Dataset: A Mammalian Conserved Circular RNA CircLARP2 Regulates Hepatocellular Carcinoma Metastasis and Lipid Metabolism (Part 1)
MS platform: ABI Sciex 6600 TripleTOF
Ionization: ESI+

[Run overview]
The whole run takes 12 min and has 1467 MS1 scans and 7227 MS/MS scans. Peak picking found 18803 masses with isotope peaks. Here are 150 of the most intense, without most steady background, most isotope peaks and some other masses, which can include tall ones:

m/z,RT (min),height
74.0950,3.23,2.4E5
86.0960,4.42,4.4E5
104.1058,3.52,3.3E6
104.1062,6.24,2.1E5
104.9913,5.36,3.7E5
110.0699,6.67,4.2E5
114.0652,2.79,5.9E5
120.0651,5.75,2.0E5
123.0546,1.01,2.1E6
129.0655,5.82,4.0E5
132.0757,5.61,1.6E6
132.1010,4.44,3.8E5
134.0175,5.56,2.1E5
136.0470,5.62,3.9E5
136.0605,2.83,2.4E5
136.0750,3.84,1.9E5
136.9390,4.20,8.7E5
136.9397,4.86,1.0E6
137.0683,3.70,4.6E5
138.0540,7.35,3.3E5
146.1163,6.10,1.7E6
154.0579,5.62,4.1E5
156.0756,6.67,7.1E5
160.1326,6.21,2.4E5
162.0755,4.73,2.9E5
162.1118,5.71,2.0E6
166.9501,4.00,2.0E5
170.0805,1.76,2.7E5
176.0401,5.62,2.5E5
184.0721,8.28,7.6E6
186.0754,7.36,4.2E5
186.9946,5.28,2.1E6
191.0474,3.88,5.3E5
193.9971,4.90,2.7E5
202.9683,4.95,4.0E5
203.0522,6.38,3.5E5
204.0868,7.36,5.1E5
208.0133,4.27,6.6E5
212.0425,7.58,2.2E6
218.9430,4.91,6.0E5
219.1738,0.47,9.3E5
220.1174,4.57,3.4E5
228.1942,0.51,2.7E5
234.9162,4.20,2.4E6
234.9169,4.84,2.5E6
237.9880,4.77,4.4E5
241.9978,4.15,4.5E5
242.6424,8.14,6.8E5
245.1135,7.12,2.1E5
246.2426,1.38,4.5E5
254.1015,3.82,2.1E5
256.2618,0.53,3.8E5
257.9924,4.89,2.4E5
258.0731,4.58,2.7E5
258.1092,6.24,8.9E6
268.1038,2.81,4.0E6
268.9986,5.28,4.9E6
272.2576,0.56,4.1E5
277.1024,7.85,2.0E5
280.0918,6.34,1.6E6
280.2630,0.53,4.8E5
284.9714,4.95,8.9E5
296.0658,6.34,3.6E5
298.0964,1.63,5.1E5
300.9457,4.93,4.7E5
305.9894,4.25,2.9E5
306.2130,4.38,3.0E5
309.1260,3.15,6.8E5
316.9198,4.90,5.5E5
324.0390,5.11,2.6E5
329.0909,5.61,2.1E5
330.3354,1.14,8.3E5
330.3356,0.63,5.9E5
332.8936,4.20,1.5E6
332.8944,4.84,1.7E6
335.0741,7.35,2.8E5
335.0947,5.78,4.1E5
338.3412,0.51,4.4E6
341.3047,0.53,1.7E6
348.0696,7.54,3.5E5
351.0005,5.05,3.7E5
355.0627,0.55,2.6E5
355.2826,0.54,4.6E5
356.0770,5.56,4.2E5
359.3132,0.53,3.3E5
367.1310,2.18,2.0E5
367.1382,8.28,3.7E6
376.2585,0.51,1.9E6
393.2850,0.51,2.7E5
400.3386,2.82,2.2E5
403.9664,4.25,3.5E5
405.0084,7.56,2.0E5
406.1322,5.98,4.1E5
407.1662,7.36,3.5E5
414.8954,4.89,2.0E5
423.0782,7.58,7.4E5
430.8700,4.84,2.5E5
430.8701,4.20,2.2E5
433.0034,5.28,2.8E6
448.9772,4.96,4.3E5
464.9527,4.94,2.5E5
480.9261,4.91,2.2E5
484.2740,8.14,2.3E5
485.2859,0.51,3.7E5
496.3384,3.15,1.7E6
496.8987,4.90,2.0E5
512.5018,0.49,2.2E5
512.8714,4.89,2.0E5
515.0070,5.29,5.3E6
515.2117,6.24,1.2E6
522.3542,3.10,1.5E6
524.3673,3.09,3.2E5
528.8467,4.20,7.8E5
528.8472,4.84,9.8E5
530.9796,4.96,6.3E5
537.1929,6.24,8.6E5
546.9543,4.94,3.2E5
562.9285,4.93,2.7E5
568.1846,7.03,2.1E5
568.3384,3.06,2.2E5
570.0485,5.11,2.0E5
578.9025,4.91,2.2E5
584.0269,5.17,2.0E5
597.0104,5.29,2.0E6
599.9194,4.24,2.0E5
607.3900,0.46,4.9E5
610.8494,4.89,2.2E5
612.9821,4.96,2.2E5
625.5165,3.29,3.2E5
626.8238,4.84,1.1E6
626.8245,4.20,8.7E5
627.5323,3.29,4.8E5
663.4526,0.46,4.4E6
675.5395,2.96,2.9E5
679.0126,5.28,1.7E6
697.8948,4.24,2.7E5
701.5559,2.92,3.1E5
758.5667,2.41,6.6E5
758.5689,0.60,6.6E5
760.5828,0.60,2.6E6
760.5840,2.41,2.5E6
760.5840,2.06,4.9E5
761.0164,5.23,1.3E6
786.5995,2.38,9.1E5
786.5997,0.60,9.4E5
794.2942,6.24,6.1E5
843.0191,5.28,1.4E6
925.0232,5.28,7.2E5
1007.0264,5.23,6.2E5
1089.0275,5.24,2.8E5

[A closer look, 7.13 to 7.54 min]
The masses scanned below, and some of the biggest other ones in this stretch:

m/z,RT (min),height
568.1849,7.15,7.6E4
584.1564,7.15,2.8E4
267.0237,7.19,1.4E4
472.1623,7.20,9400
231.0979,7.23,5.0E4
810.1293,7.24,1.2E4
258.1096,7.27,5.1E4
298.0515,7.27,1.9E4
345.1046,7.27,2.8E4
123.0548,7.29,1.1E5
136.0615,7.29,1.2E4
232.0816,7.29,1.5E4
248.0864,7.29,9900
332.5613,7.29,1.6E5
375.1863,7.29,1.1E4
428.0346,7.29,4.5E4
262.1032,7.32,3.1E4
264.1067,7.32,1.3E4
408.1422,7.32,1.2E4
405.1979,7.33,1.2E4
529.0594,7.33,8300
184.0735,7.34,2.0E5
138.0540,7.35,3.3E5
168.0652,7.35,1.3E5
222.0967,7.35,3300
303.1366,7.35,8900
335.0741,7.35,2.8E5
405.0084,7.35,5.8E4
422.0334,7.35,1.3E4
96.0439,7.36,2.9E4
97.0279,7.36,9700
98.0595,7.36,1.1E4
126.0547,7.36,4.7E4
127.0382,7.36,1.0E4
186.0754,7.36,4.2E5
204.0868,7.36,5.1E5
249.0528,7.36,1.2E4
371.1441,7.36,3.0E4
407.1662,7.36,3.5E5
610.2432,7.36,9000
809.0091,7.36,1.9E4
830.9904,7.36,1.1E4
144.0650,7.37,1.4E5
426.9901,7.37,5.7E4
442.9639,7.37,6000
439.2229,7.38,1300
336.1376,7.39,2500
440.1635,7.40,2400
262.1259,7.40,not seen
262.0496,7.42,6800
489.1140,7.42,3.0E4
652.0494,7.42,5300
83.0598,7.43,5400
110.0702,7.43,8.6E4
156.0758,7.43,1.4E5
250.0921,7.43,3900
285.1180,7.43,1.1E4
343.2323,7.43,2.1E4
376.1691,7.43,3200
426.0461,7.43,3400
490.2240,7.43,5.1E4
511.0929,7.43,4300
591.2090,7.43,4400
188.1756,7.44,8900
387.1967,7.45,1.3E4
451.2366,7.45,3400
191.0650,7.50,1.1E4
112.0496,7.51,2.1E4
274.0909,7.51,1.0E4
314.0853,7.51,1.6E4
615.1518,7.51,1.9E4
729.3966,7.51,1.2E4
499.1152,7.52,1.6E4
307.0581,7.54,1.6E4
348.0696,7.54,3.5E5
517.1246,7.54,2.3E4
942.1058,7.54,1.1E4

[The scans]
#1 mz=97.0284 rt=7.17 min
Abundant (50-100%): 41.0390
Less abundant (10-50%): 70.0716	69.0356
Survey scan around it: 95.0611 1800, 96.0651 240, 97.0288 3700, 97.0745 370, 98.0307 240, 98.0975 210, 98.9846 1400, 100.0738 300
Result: Ion formula probably C5H5O2+. May be an in-source fragment.
Assigned peaks: 41.0390 C3H5+ (C2O2 lost)

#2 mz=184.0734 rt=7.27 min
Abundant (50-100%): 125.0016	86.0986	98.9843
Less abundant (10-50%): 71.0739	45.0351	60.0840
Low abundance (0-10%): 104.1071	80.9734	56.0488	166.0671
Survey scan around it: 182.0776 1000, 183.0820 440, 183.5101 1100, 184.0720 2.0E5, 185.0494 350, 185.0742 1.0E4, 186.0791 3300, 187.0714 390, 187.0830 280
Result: Composition C5H15NO4P+; not identified further. A better scan would help confirm this. Much of the strong signal is not assigned to this ion.

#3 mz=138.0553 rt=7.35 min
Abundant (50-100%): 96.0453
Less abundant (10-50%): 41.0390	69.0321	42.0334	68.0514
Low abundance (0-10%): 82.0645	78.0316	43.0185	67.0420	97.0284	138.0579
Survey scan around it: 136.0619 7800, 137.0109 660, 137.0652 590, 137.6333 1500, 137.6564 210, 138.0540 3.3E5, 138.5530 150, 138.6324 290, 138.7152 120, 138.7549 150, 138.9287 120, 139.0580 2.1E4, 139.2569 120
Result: Composition C7H8NO2+; not identified further.
Assigned peaks: 41.0390 C3H5+ (C4H3NO2 lost); 42.0334 C2H4N+ (C5H4O2 lost); 43.0185 C2H3O+ (C5H5NO lost); 69.0321 C4H5O+ (C3H3NO lost); 82.0645 C5H8N+ (C2O2 lost); 96.0453 C5H6NO+ (C2H2O lost)

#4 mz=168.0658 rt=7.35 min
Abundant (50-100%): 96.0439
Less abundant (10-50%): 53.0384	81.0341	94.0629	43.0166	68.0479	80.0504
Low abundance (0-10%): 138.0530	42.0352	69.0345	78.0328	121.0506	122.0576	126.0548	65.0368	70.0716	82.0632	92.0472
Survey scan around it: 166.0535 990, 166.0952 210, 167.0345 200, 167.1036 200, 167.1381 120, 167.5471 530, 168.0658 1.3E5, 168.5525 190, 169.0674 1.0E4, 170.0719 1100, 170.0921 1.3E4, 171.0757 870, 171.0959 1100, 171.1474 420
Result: Composition C8H10NO3+; not identified further.
Assigned peaks: 43.0166 C2H3O+; 53.0384 C4H5+; 69.0345 C4H5O+ (C4H5NO2 lost); 78.0328 C5H4N+ (C3H6O3 lost); 80.0504 C5H6N+ (C3H4O3 lost); 81.0341 C5H5O+ (C3H5NO2 lost); 96.0439 C5H6NO+ (C3H4O2 lost); 126.0548 C6H8NO2+ (C2H2O lost)

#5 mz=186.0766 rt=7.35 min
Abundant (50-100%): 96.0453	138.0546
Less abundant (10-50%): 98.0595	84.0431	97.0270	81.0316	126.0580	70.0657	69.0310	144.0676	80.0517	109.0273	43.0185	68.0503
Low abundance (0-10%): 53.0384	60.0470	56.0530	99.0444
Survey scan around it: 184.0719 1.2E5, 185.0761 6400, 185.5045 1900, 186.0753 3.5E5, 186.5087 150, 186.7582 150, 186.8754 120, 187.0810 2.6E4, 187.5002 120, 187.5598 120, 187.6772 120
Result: Composition C8H12NO4+; not identified further.
Assigned peaks: 43.0185 C2H3O+; 53.0384 C4H5+; 68.0503 C4H6N+; 70.0657 C4H8N+; 84.0431 C4H6NO+; 96.0453 C5H6NO+ (C3H6O3 lost); 97.0270 C5H5O2+ (C3H7NO2 lost); 98.0595 C5H8NO+ (C3H4O3 lost); 99.0444 C5H7O2+ (C3H5NO2 lost); 109.0273 C6H5O2+ (C2H7NO2 lost); 138.0546 C7H8NO2+ (CH4O2 lost)

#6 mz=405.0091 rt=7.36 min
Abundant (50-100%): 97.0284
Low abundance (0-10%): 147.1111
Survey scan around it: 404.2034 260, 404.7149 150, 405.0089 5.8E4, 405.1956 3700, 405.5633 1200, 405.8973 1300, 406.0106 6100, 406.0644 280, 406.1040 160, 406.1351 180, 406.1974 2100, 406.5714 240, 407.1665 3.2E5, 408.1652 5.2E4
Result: [M+H]+, C9H14N2O12P2, O=c1ccn(C2OC(COP(=O)(O)OP(=O)(O)O)C(O)C2O)c(=O)[nH]1, Uridine 5'-diphosphate [level 2]. Belongs to Nucleosides, nucleotides, and analogues / Pyrimidine nucleotides.
Assigned peaks: 97.0284 C5H5O2+

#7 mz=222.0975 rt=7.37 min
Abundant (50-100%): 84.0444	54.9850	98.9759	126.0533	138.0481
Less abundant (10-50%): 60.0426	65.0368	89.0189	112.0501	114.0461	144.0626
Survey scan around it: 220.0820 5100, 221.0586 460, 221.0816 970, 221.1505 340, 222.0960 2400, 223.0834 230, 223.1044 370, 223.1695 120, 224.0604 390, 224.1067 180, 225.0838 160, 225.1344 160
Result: Ion formula probably C8H16NO6+. Much of the strong signal is not assigned to this ion.

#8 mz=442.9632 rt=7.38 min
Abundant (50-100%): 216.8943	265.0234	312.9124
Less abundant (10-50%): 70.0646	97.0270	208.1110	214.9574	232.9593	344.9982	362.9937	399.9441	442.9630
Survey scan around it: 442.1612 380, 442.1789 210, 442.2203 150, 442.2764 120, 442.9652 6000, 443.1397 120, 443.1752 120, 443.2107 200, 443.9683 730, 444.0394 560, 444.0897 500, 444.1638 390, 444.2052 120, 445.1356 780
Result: Elutes with scan 6, and the two masses fit one molecule, C9H14N2O12P2, as [M+H]+ there and [M+K]+ here. Likely Uridine 5'-diphosphate, O=c1ccn(C2OC(COP(=O)(O)OP(=O)(O)O)C(O)C2O)c(=O)[nH]1 or a close isomer (C9H14N2O12P2, [M+K]+). Likely class: Pyrimidine nucleotides. Another ion of the same compound would help confirm this.
Assigned peaks: 70.0646 C4H8N+; 97.0270 C5H5O2+; 216.8943 C2KN2O4P2+; 265.0234 C7H10N2O7P+; 442.9630 C9H14KN2O12P2+ precursor

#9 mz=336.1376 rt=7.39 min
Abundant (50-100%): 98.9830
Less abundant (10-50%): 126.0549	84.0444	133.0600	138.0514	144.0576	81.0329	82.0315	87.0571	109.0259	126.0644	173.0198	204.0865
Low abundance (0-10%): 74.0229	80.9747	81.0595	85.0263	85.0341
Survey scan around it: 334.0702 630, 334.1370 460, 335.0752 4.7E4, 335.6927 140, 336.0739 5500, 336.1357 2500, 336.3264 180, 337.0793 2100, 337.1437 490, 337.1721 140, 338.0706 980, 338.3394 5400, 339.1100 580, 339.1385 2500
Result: Ion formula probably C12H22N3O8+. A better scan would help confirm this. The spectrum may be mixed.
Assigned peaks: 74.0229 C2H4NO2+; 81.0329 C5H5O+; 84.0444 C4H6NO+; 126.0549 C6H8NO2+; 133.0600 C4H9N2O3+; 173.0198 C5H5N2O5+; 204.0865 C8H14NO5+

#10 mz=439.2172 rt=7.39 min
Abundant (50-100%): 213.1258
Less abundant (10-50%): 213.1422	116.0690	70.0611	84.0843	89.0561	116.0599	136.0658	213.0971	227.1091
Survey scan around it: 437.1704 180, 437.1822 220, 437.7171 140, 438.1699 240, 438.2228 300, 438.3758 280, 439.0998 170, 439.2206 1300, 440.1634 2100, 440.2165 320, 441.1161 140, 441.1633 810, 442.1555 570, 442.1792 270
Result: Likely formula C20H30N4O7 ([M+H]+, ion C20H31N4O7+). A better scan would help confirm this.
Candidates for C20H30N4O7 [M+H]+, with the chance of each: 8% O=C(O)CCC(NC(=O)C1CCCN1)C(=O)N1CCCC1C(=O)N1CCCC1C(=O)O (in silico); 6% NC(CCC(=O)O)C(=O)N1CCCC1C(=O)N1CCCC1C(=O)N1CCCC1C(=O)O (in silico); 86% other

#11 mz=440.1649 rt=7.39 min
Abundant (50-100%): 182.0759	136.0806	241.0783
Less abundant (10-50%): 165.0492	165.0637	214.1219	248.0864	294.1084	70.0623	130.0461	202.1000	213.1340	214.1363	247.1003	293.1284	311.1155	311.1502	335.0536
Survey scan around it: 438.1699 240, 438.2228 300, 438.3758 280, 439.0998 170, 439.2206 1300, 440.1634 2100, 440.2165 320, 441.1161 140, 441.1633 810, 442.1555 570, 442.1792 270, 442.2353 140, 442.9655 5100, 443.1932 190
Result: Likely formula C19H25N3O9 ([M+H]+, ion C19H26N3O9+). A better scan would help confirm this.
Assigned peaks: 165.0492 C4H9N2O5+; 182.0759 C4H12N3O5+; 214.1219 C14H16NO+; 248.0864 C8H14N3O6+; 293.1284 C18H17N2O2+; 294.1084 C13H16N3O5+; 311.1502 C16H23O6+
Candidates for C19H25N3O9 [M+H]+, with the chance of each: 10% Glu-Glu-Tyr, NC(CCC(=O)O)C(=O)NC(CCC(=O)O)C(=O)NC(Cc1ccc(O)cc1)C(=O)O; 4% NC(CCC(=O)NC(CCC(=O)O)C(=O)NC(Cc1ccc(O)cc1)C(=O)O)C(=O)O (in silico); 3% NC(CCC(=O)NC(CCC(=O)NC(Cc1ccc(O)cc1)C(=O)O)C(=O)O)C(=O)O (in silico); 83% other

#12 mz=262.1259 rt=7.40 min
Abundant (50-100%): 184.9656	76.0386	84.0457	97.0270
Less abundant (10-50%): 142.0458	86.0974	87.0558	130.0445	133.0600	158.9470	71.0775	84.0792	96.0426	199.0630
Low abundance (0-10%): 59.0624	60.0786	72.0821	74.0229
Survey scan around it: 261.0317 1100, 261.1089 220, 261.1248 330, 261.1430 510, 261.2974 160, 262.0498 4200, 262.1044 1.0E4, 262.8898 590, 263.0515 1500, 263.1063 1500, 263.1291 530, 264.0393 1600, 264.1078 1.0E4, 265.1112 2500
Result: Low-mass fragments fit 87.0558 C3H7N2O+, 86.0974 C5H12N+, 76.0386 C2H6NO2+, 74.0229 C2H4NO2+. Commonly read as 86.0974 (leucine or isoleucine immonium), though other structures fit.

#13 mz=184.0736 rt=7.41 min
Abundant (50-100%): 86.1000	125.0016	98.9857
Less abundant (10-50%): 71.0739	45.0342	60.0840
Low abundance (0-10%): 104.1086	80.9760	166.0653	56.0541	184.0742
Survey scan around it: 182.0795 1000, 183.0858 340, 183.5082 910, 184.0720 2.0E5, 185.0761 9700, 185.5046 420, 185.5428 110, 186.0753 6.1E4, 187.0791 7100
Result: Composition C5H15NO4P+; not identified further. A better scan would help confirm this. Much of the strong signal is not assigned to this ion.

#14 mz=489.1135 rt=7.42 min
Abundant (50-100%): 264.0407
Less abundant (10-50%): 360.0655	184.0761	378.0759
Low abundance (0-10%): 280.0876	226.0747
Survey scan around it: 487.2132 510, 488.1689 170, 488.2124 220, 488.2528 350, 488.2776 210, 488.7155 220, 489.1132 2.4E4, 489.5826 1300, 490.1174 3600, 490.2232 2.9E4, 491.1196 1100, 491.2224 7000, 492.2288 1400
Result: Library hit: Citicoline; C14H26N4O11P2; [M+H]+; C[N+](C)(C)CCOP(=O)([O-])OP(=O)(O)OCC1OC(n2ccc(N)nc2=O)C(O)C1O. Compound class: Nucleosides, nucleotides, and analogues > Pyrimidine nucleotides.

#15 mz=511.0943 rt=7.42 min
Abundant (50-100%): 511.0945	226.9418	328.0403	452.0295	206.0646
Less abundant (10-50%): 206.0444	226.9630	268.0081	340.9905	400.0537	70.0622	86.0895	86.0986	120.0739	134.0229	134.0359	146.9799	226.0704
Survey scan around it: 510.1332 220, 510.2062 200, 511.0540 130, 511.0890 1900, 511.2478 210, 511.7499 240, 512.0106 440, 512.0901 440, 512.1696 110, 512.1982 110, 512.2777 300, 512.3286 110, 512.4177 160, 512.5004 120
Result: Comes out with scan 14, and together they fit one molecule, C14H26N4O11P2, as [M+H]+ there and [M+Na]+ here. [M+Na]+ of C14H26N4O11P2; best candidate, uncertain: Citicoline, C[N+](C)(C)CCOP(=O)(O)OP(=O)([O-])OCC1OC(n2ccc(N)nc2=O)C(O)C1O.
Assigned peaks: 134.0229 C7H4NO2+; 146.9799 C4N2NaO3+; 511.0945 C14H26N4NaO11P2+ precursor
Candidates for C14H26N4O11P2 [M+Na]+, with the chance of each: 56% Citicoline, C[N+](C)(C)CCOP(=O)(O)OP(=O)([O-])OCC1OC(n2ccc(N)nc2=O)C(O)C1O; 44% other

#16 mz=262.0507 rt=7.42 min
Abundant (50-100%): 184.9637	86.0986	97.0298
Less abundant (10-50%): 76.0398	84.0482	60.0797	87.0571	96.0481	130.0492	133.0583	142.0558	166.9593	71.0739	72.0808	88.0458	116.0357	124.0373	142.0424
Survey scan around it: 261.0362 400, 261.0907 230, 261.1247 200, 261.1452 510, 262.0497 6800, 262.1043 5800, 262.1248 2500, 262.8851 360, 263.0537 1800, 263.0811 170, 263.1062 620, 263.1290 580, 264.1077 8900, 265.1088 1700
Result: Low-mass fragments fit 130.0492 C5H8NO3+, 76.0398 C2H6NO2+, 72.0808 C4H10N+, 60.0797 C3H10N+. The spectrum may be mixed.

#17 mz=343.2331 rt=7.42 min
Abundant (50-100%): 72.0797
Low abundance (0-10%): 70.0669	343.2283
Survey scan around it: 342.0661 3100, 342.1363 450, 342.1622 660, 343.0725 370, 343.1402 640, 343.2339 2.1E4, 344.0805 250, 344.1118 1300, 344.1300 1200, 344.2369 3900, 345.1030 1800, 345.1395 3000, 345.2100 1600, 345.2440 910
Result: Ranked ion formulas (unconfirmed): C16H31N4O4+ 0.16. Low-mass fragments fit 72.0797 C4H10N+.

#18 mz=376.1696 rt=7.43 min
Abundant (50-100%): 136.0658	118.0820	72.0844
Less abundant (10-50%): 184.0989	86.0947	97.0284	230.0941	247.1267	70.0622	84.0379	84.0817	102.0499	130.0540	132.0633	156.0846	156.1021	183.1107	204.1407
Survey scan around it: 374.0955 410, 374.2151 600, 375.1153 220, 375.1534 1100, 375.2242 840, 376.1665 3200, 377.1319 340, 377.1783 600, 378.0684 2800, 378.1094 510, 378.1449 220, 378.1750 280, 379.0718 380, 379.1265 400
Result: Ion formula probably C15H26N3O8+. A better scan would help confirm this. Much of the strong signal is not assigned to this ion.

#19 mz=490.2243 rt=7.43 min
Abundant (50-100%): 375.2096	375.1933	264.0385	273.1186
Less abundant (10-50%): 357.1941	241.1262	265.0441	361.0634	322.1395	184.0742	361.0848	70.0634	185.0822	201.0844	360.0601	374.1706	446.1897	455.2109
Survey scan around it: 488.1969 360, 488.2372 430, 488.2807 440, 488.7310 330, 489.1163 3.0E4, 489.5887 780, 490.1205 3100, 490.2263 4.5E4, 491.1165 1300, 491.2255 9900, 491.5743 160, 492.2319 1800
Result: Unassigned.

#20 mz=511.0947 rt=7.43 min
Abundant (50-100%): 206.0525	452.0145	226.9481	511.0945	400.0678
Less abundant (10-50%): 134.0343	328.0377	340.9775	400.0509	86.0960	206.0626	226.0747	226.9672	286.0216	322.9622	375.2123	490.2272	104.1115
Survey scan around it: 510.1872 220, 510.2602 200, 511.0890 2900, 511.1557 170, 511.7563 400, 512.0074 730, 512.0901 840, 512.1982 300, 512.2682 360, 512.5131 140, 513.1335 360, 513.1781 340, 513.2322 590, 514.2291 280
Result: Elutes with scan 14, and together they fit one molecule, C14H26N4O11P2, as [M+H]+ there and [M+Na]+ here. Likely Citicoline, C[N+](C)(C)CCOP(=O)(O)OP(=O)([O-])OCC1OC(n2ccc(N)nc2=O)C(O)C1O (C14H26N4O11P2, [M+Na]+). Likely class: Pyrimidine nucleotides.
Assigned peaks: 86.0960 C5H12N+; 206.0626 C5H13NNaO6+; 400.0678 C11H20N3O9P2+; 511.0945 C14H26N4NaO11P2+ precursor
Candidates for C14H26N4O11P2 [M+Na]+, with the chance of each: 82% Citicoline, C[N+](C)(C)CCOP(=O)(O)OP(=O)([O-])OCC1OC(n2ccc(N)nc2=O)C(O)C1O; 18% other

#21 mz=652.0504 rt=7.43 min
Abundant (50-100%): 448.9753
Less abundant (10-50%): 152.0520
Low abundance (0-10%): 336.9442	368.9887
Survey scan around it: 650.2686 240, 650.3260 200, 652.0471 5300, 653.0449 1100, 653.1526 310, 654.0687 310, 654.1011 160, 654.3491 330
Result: Likely inorganic or metal-containing ion.

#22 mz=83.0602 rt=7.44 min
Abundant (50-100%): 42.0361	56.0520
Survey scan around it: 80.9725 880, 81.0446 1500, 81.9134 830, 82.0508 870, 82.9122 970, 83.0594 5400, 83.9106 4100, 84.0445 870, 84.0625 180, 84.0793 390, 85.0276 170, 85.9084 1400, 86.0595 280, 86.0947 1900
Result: Ion formula probably C4H7N2+. May be an in-source fragment. Much of the strong signal is not assigned to this ion.

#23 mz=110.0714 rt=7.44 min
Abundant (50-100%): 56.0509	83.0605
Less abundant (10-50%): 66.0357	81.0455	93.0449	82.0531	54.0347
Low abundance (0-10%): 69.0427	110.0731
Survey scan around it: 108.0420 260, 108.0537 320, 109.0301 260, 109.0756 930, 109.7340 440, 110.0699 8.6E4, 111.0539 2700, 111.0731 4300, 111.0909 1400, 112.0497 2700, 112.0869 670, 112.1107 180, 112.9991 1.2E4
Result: Likely formula C5H7N3 ([M+H]+, ion C5H8N3+).
Assigned peaks: 54.0347 C3H4N+ (C2H4N2 lost); 81.0455 C4H5N2+ (CH3N lost); 83.0605 C4H7N2+ (HCN lost); 93.0449 C5H5N2+ (NH3 lost)

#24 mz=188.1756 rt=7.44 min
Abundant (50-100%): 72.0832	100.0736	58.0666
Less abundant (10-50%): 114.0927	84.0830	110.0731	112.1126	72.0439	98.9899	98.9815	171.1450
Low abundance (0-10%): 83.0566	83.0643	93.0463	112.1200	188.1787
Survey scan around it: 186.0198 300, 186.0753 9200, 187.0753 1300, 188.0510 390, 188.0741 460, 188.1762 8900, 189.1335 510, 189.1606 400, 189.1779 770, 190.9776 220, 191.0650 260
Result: Composition C9H22N3O+; not identified further. A better scan would help confirm this. Much of the strong signal is not assigned to this ion.

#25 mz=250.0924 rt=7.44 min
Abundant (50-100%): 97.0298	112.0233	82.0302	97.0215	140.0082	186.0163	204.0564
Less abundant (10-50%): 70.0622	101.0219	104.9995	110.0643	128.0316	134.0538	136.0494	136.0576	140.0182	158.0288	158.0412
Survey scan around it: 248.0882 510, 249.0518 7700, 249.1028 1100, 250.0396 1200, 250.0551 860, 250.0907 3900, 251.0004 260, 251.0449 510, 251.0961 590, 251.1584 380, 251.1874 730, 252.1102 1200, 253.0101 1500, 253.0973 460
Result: Composition C10H12N5O3+; not identified further. May be an in-source fragment.

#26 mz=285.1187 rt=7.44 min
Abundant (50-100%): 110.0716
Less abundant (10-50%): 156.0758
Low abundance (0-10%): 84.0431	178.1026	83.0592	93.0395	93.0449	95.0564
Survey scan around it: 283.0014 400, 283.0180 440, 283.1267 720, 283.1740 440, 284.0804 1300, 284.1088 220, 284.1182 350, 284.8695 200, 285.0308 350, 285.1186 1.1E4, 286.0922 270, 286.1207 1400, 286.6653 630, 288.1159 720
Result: Likely formula C11H16N4O5 ([M+H]+, ion C11H17N4O5+). Likely class: Carboxylic acids and derivatives.
Assigned peaks: 110.0716 C5H8N3+; 156.0758 C6H10N3O2+
Candidates for C11H16N4O5 [M+H]+, with the chance of each: 23% Glutamylhistidine, NC(CCC(=O)O)C(=O)NC(Cc1c[nH]cn1)C(=O)O; 77% other

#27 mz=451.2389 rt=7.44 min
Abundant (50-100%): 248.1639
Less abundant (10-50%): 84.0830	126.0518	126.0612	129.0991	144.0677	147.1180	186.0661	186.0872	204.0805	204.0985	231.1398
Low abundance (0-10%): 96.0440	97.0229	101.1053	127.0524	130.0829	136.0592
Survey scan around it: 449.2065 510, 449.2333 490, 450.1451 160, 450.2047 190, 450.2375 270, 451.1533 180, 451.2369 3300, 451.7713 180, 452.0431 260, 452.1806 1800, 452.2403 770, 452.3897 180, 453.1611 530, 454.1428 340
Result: Ion formula probably C18H35N4O9+.
Assigned peaks: 96.0440 C5H6NO+; 136.0592 C4H10NO4+; 186.0661 C10H8N3O+; 186.0872 C7H12N3O3+; 204.0805 C15H10N+; 204.0985 C7H14N3O4+; 248.1639 C15H22NO2+

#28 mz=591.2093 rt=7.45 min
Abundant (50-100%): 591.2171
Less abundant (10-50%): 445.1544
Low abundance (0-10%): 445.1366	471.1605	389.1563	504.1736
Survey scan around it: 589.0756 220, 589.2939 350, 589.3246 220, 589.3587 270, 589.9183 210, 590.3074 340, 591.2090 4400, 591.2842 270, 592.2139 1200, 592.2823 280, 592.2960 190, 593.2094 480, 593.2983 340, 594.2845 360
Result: Likely formula C11H16N4O5 ([2M+Na]+, ion C22H32N8NaO10+). Another ion of the same compound would help confirm this.
Assigned peaks: 445.1544 C16H22N8NaO6+; 591.2171 C22H32N8NaO10+ precursor

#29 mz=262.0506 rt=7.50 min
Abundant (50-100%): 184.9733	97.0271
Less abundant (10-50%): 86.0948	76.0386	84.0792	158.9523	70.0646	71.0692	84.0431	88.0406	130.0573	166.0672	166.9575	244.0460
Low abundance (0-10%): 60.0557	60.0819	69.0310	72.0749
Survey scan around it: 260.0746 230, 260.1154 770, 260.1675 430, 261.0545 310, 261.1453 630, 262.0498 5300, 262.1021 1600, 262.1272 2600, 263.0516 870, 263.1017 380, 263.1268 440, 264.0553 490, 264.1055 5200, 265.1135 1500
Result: Low-mass fragments fit 76.0386 C2H6NO2+, 70.0646 C4H8N+, 60.0819 C3H10N+.

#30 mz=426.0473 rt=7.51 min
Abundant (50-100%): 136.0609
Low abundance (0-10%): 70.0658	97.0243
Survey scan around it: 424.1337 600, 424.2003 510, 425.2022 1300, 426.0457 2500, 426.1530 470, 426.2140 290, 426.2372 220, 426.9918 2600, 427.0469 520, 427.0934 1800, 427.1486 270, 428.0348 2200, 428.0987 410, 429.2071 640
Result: Likely formula C11H16N5O9PS ([M+H]+, ion C11H17N5O9PS+).
Assigned peaks: 70.0658 C4H8N+
Candidates for C11H16N5O9PS [M+H]+, with the chance of each: 19% CS(=O)(=O)OP(=O)(O)OCC1OC(n2cnc3c(N)ncnc32)C(O)C1O (in silico); 4% Nc1ncnc2c1ncn2C1OC(COP(=O)(O)CS(=O)(=O)O)C(O)C1O; 77% other

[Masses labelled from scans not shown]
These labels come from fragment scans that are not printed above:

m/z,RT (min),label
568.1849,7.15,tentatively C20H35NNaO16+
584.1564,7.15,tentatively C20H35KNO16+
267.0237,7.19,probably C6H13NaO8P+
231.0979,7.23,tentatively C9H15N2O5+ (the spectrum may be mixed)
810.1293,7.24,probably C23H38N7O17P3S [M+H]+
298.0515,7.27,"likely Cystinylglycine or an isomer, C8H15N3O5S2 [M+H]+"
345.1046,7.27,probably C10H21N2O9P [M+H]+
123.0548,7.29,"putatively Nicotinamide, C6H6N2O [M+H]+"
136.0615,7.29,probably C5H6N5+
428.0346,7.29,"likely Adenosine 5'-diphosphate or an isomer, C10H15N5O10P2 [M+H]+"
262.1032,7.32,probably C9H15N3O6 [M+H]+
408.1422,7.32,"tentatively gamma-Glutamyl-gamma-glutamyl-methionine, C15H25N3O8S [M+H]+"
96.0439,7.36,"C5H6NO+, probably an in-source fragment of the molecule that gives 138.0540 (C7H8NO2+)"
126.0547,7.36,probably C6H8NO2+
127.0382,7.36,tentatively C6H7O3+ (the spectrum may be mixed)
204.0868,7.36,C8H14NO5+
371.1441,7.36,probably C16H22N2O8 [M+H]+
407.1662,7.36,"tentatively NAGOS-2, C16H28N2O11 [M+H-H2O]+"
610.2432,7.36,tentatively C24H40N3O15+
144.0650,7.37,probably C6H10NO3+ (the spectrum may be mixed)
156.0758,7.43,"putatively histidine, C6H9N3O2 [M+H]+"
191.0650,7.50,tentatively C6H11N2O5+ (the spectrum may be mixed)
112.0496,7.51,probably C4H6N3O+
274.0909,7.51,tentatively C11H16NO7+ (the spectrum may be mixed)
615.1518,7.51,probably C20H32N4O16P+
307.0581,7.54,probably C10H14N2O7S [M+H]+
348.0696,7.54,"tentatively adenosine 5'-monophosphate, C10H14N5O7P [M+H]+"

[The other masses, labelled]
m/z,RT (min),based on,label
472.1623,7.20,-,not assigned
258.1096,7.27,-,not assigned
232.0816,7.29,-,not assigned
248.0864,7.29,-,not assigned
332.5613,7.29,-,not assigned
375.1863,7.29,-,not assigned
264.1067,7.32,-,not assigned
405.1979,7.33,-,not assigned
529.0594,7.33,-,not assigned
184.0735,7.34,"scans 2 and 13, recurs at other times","probably C5H15NO4P+ (the spectrum may be mixed) (perhaps background, or a peak's tail)"
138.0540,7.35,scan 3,C7H8NO2+
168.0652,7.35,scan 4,C8H10NO3+
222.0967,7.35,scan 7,tentatively C8H16NO6+ (the spectrum may be mixed)
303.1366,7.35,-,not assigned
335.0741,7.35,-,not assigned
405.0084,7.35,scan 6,"putatively Uridine 5'-diphosphate, C9H14N2O12P2 [M+H]+"
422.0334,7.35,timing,probably [M+NH4]+ of the molecule that gives 405.0084 (putatively Uridine 5'-diphosphate)
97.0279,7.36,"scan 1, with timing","C5H5O2+, probably an in-source fragment of the molecule that gives 405.0084 (putatively Uridine 5'-diphosphate)"
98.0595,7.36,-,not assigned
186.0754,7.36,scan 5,C8H12NO4+
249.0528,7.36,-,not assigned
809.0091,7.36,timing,probably [2M+H]+ of the molecule that gives 405.0084 (putatively Uridine 5'-diphosphate)
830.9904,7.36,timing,probably [2M+Na]+ of the molecule that gives 405.0084 (putatively Uridine 5'-diphosphate)
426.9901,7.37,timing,probably [M+Na]+ of the molecule that gives 405.0084 (putatively Uridine 5'-diphosphate)
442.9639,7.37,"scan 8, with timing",probably [M+K]+ of the molecule that gives 405.0084 (putatively Uridine 5'-diphosphate)
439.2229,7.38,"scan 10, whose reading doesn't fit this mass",not assigned
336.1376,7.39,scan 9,tentatively C12H22N3O8+ (the spectrum may be mixed)
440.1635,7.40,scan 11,probably C19H25N3O9 [M+H]+
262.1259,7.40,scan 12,not assigned
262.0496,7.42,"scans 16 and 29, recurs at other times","not assigned (perhaps background, or a peak's tail)"
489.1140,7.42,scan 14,"putatively Citicoline, C14H26N4O11P2 [M+H]+"
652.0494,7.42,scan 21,probably an inorganic or metal-containing ion
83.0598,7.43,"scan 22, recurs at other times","tentatively C4H7N2+ (the spectrum may be mixed) (perhaps background, or a peak's tail)"
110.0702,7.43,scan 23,probably C5H7N3 [M+H]+
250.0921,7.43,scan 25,probably C10H12N5O3+
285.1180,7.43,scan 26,probably C11H16N4O5 [M+H]+
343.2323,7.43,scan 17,not assigned
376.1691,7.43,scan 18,tentatively C15H26N3O8+ (the spectrum may be mixed)
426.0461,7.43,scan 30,probably C11H16N5O9PS [M+H]+
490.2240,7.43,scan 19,not assigned
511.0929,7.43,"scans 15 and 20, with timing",probably [M+Na]+ of the molecule that gives 489.1140 (putatively Citicoline)
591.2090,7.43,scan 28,probably C11H16N4O5 [2M+Na]+
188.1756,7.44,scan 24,probably C9H22N3O+ (the spectrum may be mixed)
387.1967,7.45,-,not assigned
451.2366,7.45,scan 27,tentatively C18H35N4O9+
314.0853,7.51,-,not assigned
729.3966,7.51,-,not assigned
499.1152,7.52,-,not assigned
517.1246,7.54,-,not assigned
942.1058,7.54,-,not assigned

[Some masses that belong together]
- At 7.35 min, 7 masses probably come from one molecule, putatively Uridine 5'-diphosphate (C9H14N2O12P2): 405.0084 [M+H]+, 426.9901 [M+Na]+, 422.0334 [M+NH4]+, 442.9639 [M+K]+, 809.0091 [2M+H]+, 830.9904 [2M+Na]+ and 97.0279 fragment.
- At 7.42 min, 2 masses probably come from one molecule, putatively Citicoline (C14H26N4O11P2): 489.1140 [M+H]+ and 511.0929 [M+Na]+.